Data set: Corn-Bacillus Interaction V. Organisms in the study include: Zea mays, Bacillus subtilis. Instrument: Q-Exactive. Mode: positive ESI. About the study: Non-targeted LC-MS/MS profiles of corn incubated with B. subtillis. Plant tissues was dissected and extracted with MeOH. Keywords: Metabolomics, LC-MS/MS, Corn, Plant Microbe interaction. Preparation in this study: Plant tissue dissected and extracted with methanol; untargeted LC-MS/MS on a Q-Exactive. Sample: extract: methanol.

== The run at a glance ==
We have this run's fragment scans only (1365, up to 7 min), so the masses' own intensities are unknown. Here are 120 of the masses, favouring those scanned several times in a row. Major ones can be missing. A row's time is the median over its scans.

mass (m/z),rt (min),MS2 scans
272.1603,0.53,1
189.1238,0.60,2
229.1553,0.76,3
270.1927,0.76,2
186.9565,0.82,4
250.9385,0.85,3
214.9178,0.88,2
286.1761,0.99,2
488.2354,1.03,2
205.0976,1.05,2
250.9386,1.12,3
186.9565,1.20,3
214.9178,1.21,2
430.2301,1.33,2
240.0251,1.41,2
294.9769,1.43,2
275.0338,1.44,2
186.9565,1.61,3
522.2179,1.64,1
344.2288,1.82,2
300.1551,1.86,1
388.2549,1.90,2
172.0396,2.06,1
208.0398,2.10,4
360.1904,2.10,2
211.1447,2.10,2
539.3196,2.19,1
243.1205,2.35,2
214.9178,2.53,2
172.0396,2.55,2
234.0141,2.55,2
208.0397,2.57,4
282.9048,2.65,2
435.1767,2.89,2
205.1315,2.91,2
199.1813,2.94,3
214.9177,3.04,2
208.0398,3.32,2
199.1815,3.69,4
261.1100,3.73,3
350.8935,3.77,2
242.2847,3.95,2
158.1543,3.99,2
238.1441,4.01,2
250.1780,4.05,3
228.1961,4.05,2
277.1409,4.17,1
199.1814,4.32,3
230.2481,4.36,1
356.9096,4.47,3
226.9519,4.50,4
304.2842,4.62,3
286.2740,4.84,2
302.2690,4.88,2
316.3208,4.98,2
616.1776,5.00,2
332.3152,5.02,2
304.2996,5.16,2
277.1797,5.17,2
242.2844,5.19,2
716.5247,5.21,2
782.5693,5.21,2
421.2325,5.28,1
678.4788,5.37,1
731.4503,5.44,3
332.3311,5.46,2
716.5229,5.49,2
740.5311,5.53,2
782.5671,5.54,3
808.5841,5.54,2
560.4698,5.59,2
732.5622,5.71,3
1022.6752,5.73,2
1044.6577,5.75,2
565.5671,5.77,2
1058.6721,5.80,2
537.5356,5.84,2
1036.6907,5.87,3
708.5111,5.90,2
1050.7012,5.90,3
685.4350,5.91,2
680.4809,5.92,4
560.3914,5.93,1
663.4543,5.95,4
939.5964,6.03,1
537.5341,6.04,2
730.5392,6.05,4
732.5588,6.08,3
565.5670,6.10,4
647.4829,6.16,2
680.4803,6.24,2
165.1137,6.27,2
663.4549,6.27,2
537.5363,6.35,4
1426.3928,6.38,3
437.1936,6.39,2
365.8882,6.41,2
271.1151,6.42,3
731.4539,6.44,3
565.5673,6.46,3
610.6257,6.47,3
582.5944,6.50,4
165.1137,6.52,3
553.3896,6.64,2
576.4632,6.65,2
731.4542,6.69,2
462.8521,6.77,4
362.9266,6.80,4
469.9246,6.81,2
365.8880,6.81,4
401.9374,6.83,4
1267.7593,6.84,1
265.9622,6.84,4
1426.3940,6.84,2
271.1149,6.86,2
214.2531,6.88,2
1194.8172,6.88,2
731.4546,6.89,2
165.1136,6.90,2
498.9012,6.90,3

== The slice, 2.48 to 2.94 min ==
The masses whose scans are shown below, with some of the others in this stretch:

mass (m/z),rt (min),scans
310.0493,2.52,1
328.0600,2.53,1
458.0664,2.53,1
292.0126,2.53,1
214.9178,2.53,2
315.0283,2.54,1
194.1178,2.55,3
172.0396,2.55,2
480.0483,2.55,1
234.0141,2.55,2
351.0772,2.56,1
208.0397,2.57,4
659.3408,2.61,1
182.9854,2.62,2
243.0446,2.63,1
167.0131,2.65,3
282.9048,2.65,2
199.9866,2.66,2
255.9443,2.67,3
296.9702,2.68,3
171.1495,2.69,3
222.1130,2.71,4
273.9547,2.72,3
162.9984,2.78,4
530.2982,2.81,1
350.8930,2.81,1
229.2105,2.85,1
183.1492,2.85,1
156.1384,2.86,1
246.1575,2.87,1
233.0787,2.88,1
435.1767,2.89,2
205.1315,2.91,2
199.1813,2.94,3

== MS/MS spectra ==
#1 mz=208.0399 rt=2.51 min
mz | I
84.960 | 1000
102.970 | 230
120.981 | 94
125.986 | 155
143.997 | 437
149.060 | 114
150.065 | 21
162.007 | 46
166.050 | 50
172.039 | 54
Likely calcium adduct ion: CaC7H10N3O2+. Confidence 0.80.

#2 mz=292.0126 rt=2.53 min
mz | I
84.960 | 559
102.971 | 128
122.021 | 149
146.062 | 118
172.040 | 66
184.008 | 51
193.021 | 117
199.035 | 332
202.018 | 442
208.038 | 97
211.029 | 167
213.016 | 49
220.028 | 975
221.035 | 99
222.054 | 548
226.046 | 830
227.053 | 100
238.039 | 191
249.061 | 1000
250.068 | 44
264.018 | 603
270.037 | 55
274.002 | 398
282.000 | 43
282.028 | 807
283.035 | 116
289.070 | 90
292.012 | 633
Neutral losses: H2O to 274.002, CO to 264.018.

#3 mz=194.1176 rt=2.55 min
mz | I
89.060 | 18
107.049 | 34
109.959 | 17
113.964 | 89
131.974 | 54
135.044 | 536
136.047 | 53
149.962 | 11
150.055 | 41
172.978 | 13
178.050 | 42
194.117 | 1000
Ion formula probably C11H16NO2+. Confidence 0.79.
Peak formulas, by exact mass:
- 107.049: C7H7O+ (C4H9NO lost)
- 135.044: C8H7O2+ (C3H9N lost)
- 150.055: C8H8NO2+ (C3H8 lost)
- 194.117: precursor

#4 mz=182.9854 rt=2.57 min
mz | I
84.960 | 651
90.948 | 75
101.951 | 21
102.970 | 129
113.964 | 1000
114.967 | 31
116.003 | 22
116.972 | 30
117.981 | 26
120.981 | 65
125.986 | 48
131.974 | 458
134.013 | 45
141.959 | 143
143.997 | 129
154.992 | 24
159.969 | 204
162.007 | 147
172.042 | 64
Reads as inorganic or metal-containing ion. Confidence 0.80.

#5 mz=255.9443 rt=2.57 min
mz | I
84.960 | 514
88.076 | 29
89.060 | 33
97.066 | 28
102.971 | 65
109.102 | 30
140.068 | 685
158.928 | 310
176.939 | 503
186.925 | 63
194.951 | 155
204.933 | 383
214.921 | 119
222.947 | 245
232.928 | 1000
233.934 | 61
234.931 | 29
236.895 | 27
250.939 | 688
Reads as inorganic or metal-containing ion. Confidence 0.80.

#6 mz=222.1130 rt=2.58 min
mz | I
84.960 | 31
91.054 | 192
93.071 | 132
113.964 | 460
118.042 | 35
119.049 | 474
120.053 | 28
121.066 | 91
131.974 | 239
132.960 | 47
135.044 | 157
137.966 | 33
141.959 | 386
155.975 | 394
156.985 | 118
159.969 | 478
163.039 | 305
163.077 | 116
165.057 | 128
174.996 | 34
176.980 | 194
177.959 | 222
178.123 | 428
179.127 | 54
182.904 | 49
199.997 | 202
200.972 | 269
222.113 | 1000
Ion formula probably C12H16NO3+. Some main peaks are unassigned, so the spectrum may be mixed.

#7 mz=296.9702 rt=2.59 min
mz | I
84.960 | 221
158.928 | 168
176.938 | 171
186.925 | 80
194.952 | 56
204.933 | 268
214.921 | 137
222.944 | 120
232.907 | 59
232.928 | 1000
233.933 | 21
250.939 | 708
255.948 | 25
Reads as inorganic or metal-containing ion. Confidence 0.80.

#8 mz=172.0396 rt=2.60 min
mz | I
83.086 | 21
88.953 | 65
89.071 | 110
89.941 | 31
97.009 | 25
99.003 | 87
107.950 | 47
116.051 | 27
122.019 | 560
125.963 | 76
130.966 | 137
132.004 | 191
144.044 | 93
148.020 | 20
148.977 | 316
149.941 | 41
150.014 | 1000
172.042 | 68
Ion formula probably C10H6NO2+. The call may need more than this one scan. Some main peaks are unassigned, so the spectrum may be mixed.

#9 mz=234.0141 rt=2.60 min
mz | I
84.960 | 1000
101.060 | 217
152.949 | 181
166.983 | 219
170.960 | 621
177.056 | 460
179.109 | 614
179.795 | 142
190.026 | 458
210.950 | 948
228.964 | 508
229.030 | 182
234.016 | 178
Reads as inorganic or metal-containing ion. Confidence 0.65.

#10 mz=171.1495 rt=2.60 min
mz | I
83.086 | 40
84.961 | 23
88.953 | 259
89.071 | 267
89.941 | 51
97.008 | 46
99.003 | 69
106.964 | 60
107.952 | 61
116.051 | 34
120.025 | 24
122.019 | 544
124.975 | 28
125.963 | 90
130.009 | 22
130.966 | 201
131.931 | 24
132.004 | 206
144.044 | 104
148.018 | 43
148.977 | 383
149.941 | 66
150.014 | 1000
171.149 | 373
Ion formula probably C9H19N2O+. The call may need more than this one scan. Some main peaks are unassigned, so the spectrum may be mixed.

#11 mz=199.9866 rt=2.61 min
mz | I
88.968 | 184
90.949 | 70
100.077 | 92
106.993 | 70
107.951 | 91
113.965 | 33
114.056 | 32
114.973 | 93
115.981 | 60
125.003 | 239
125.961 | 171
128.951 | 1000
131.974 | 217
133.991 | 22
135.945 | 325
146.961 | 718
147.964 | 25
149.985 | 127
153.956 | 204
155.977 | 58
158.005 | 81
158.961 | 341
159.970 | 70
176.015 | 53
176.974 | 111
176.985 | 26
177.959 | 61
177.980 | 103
Reads as inorganic or metal-containing ion. Confidence 0.80.

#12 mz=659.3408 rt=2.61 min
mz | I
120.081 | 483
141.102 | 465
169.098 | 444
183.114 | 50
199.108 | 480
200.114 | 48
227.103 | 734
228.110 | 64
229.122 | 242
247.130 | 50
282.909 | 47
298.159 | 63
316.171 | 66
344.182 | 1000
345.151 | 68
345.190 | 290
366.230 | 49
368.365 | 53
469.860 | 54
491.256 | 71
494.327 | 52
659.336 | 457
C32H47N6O9+; most likely C32H46N6O9 as [M+H]+. No structure assigned. Confidence 0.97. Likely class: Carboxylic acids and derivatives.
Peak formulas, by exact mass:
- 120.081: C8H10N+
- 141.102: C7H13N2O+
- 169.098: C8H13N2O2+
- 199.108: C9H15N2O3+
- 227.103: C10H15N2O4+
- 229.122: C15H17O2+
- 247.130: C11H15N6O+
- 298.159: C22H20N+
- 316.171: C10H26N3O8+
- 344.182: C15H26N3O6+
- 345.151: C12H21N6O6+
- 345.190: C17H29O7+
- 366.230: C21H28N5O+
- 491.256: C29H35N2O5+ (C3H12N4O4 lost)
- 659.336: precursor
Structure candidates for C32H46N6O9 [M+H]+, most likely first:
- CC(N)C(=O)N1CCCC1C(=O)NC(Cc1ccccc1)C(=O)N1CCCC1C(=O)NC(CCC(=O)O)C(=O)NC(C(=O)O)C(C)C (in silico) 0.23
- not listed 0.77

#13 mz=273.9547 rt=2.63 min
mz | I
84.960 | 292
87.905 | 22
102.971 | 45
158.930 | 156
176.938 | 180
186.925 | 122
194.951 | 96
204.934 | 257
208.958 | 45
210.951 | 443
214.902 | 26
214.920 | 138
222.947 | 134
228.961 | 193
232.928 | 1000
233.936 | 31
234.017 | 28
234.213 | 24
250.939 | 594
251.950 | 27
Reads as inorganic or metal-containing ion. Confidence 0.80.

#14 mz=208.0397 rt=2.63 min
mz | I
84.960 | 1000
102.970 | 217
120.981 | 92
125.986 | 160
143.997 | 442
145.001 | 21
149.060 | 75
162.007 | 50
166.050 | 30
Likely calcium adduct ion: CaC7H10N3O2+. Confidence 0.80.

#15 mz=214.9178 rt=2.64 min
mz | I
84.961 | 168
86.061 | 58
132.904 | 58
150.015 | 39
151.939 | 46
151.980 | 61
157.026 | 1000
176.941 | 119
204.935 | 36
Reads as inorganic or metal-containing ion. Confidence 0.80.

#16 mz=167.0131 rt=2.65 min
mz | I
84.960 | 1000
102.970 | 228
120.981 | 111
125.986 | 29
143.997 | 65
Reads as inorganic or metal-containing ion. Confidence 0.80.

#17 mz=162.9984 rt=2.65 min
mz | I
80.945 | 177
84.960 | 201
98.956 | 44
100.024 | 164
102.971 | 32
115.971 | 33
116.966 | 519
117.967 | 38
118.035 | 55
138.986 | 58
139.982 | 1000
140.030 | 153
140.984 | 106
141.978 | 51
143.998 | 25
Reads as inorganic or metal-containing ion. Confidence 0.80.

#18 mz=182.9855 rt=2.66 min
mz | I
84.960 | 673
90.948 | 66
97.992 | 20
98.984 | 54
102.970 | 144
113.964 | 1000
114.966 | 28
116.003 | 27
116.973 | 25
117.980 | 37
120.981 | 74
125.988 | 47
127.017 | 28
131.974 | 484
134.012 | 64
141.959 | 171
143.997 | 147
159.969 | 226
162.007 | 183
Reads as inorganic or metal-containing ion. Confidence 0.80.

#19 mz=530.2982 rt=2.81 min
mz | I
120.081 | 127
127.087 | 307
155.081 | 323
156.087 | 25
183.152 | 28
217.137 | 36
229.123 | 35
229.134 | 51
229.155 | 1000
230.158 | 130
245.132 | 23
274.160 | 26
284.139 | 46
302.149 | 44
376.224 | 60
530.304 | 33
C27H40N5O6+; most likely C27H39N5O6 as [M+H]+. No structure assigned. Confidence 0.98. Likely class: Polypeptides.
Peak formulas, by exact mass:
- 120.081: C8H10N+
- 127.087: C6H11N2O+
- 155.081: C7H11N2O2+
- 229.134: C14H17N2O+
- 229.155: C11H21N2O3+
- 284.139: C16H18N3O2+
- 302.149: C16H20N3O3+
- 376.224: C20H30N3O4+ (C7H10N2O2 lost)
Structure candidates for C27H39N5O6 [M+H]+, most likely first:
- CCC(C)C(NC(=O)C1CCCN1C(=O)C(Cc1ccccc1)NC(=O)C1CCCN1C(=O)CN)C(=O)O 0.49
- CC(C)CC(NC(=O)C1CCCN1C(=O)C(Cc1ccccc1)NC(=O)C1CCCN1C(=O)CN)C(=O)O 0.21
- not listed 0.30

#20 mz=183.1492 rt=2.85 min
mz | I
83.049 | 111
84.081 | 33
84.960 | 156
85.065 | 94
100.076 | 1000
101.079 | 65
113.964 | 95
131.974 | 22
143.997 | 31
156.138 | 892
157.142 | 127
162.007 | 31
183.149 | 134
C10H19N2O+; most likely C10H18N2O as [M+H]+. No structure assigned. Confidence 0.93.
Peak formulas, by exact mass:
- 83.049: C5H7O+ (C5H12N2 lost)
- 85.065: C5H9O+ (C5H10N2 lost)
- 100.076: C5H10NO+ (C5H9N lost)
- 156.138: C9H18NO+ (HCN lost)
- 183.149: precursor

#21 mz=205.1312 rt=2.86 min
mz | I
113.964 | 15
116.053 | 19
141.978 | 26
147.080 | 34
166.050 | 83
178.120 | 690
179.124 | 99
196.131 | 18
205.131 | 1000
Elutes with scan 20, and together they fit one molecule, C10H18N2O, as [M+H]+ there and [M+Na]+ here. So this ion is probably C10H18N2NaO+.
Peak formulas, by exact mass:
- 178.120: C9H17NNaO+ (HCN lost)
- 205.131: precursor

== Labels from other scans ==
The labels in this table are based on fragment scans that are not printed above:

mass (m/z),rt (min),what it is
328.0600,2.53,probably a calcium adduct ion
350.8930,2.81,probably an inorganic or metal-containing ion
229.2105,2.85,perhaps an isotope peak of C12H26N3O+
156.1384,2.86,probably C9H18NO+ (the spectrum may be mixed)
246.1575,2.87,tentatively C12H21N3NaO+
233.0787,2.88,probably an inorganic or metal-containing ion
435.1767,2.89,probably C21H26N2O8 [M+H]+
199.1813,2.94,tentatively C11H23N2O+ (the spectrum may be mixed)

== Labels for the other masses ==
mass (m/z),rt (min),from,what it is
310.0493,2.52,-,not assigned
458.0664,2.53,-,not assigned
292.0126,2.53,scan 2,not assigned
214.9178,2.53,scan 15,probably an inorganic or metal-containing ion
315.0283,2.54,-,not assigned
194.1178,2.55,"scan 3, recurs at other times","tentatively C11H16NO2+ (perhaps background, or a peak's tail)"
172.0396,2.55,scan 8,tentatively C10H6NO2+ (the spectrum may be mixed)
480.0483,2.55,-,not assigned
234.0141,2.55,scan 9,probably an inorganic or metal-containing ion
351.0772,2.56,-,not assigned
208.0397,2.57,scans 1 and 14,probably a calcium adduct ion
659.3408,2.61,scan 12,probably C32H46N6O9 [M+H]+
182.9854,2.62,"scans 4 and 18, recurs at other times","probably an inorganic or metal-containing ion (perhaps background, or a peak's tail)"
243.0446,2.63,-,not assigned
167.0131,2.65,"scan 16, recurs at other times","probably an inorganic or metal-containing ion (perhaps background, or a peak's tail)"
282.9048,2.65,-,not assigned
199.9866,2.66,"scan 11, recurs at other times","probably an inorganic or metal-containing ion (perhaps background, or a peak's tail)"
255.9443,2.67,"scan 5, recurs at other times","probably an inorganic or metal-containing ion (perhaps background, or a peak's tail)"
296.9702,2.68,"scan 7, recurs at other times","probably an inorganic or metal-containing ion (perhaps background, or a peak's tail)"
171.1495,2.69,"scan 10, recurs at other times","tentatively C9H19N2O+ (the spectrum may be mixed) (perhaps background, or a peak's tail)"
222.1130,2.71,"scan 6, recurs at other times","tentatively C12H16NO3+ (the spectrum may be mixed) (perhaps background, or a peak's tail)"
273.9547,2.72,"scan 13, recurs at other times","probably an inorganic or metal-containing ion (perhaps background, or a peak's tail)"
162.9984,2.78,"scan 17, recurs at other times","probably an inorganic or metal-containing ion (perhaps background, or a peak's tail)"
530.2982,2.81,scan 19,probably C27H39N5O6 [M+H]+
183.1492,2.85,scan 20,probably C10H18N2O [M+H]+
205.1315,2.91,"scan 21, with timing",probably [M+Na]+ of the molecule that gives 183.1492 (C10H18N2O)

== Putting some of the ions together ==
- At 2.85 min, 2 masses probably come from one molecule, C10H18N2O: 183.1492 [M+H]+ and 205.1315 [M+Na]+.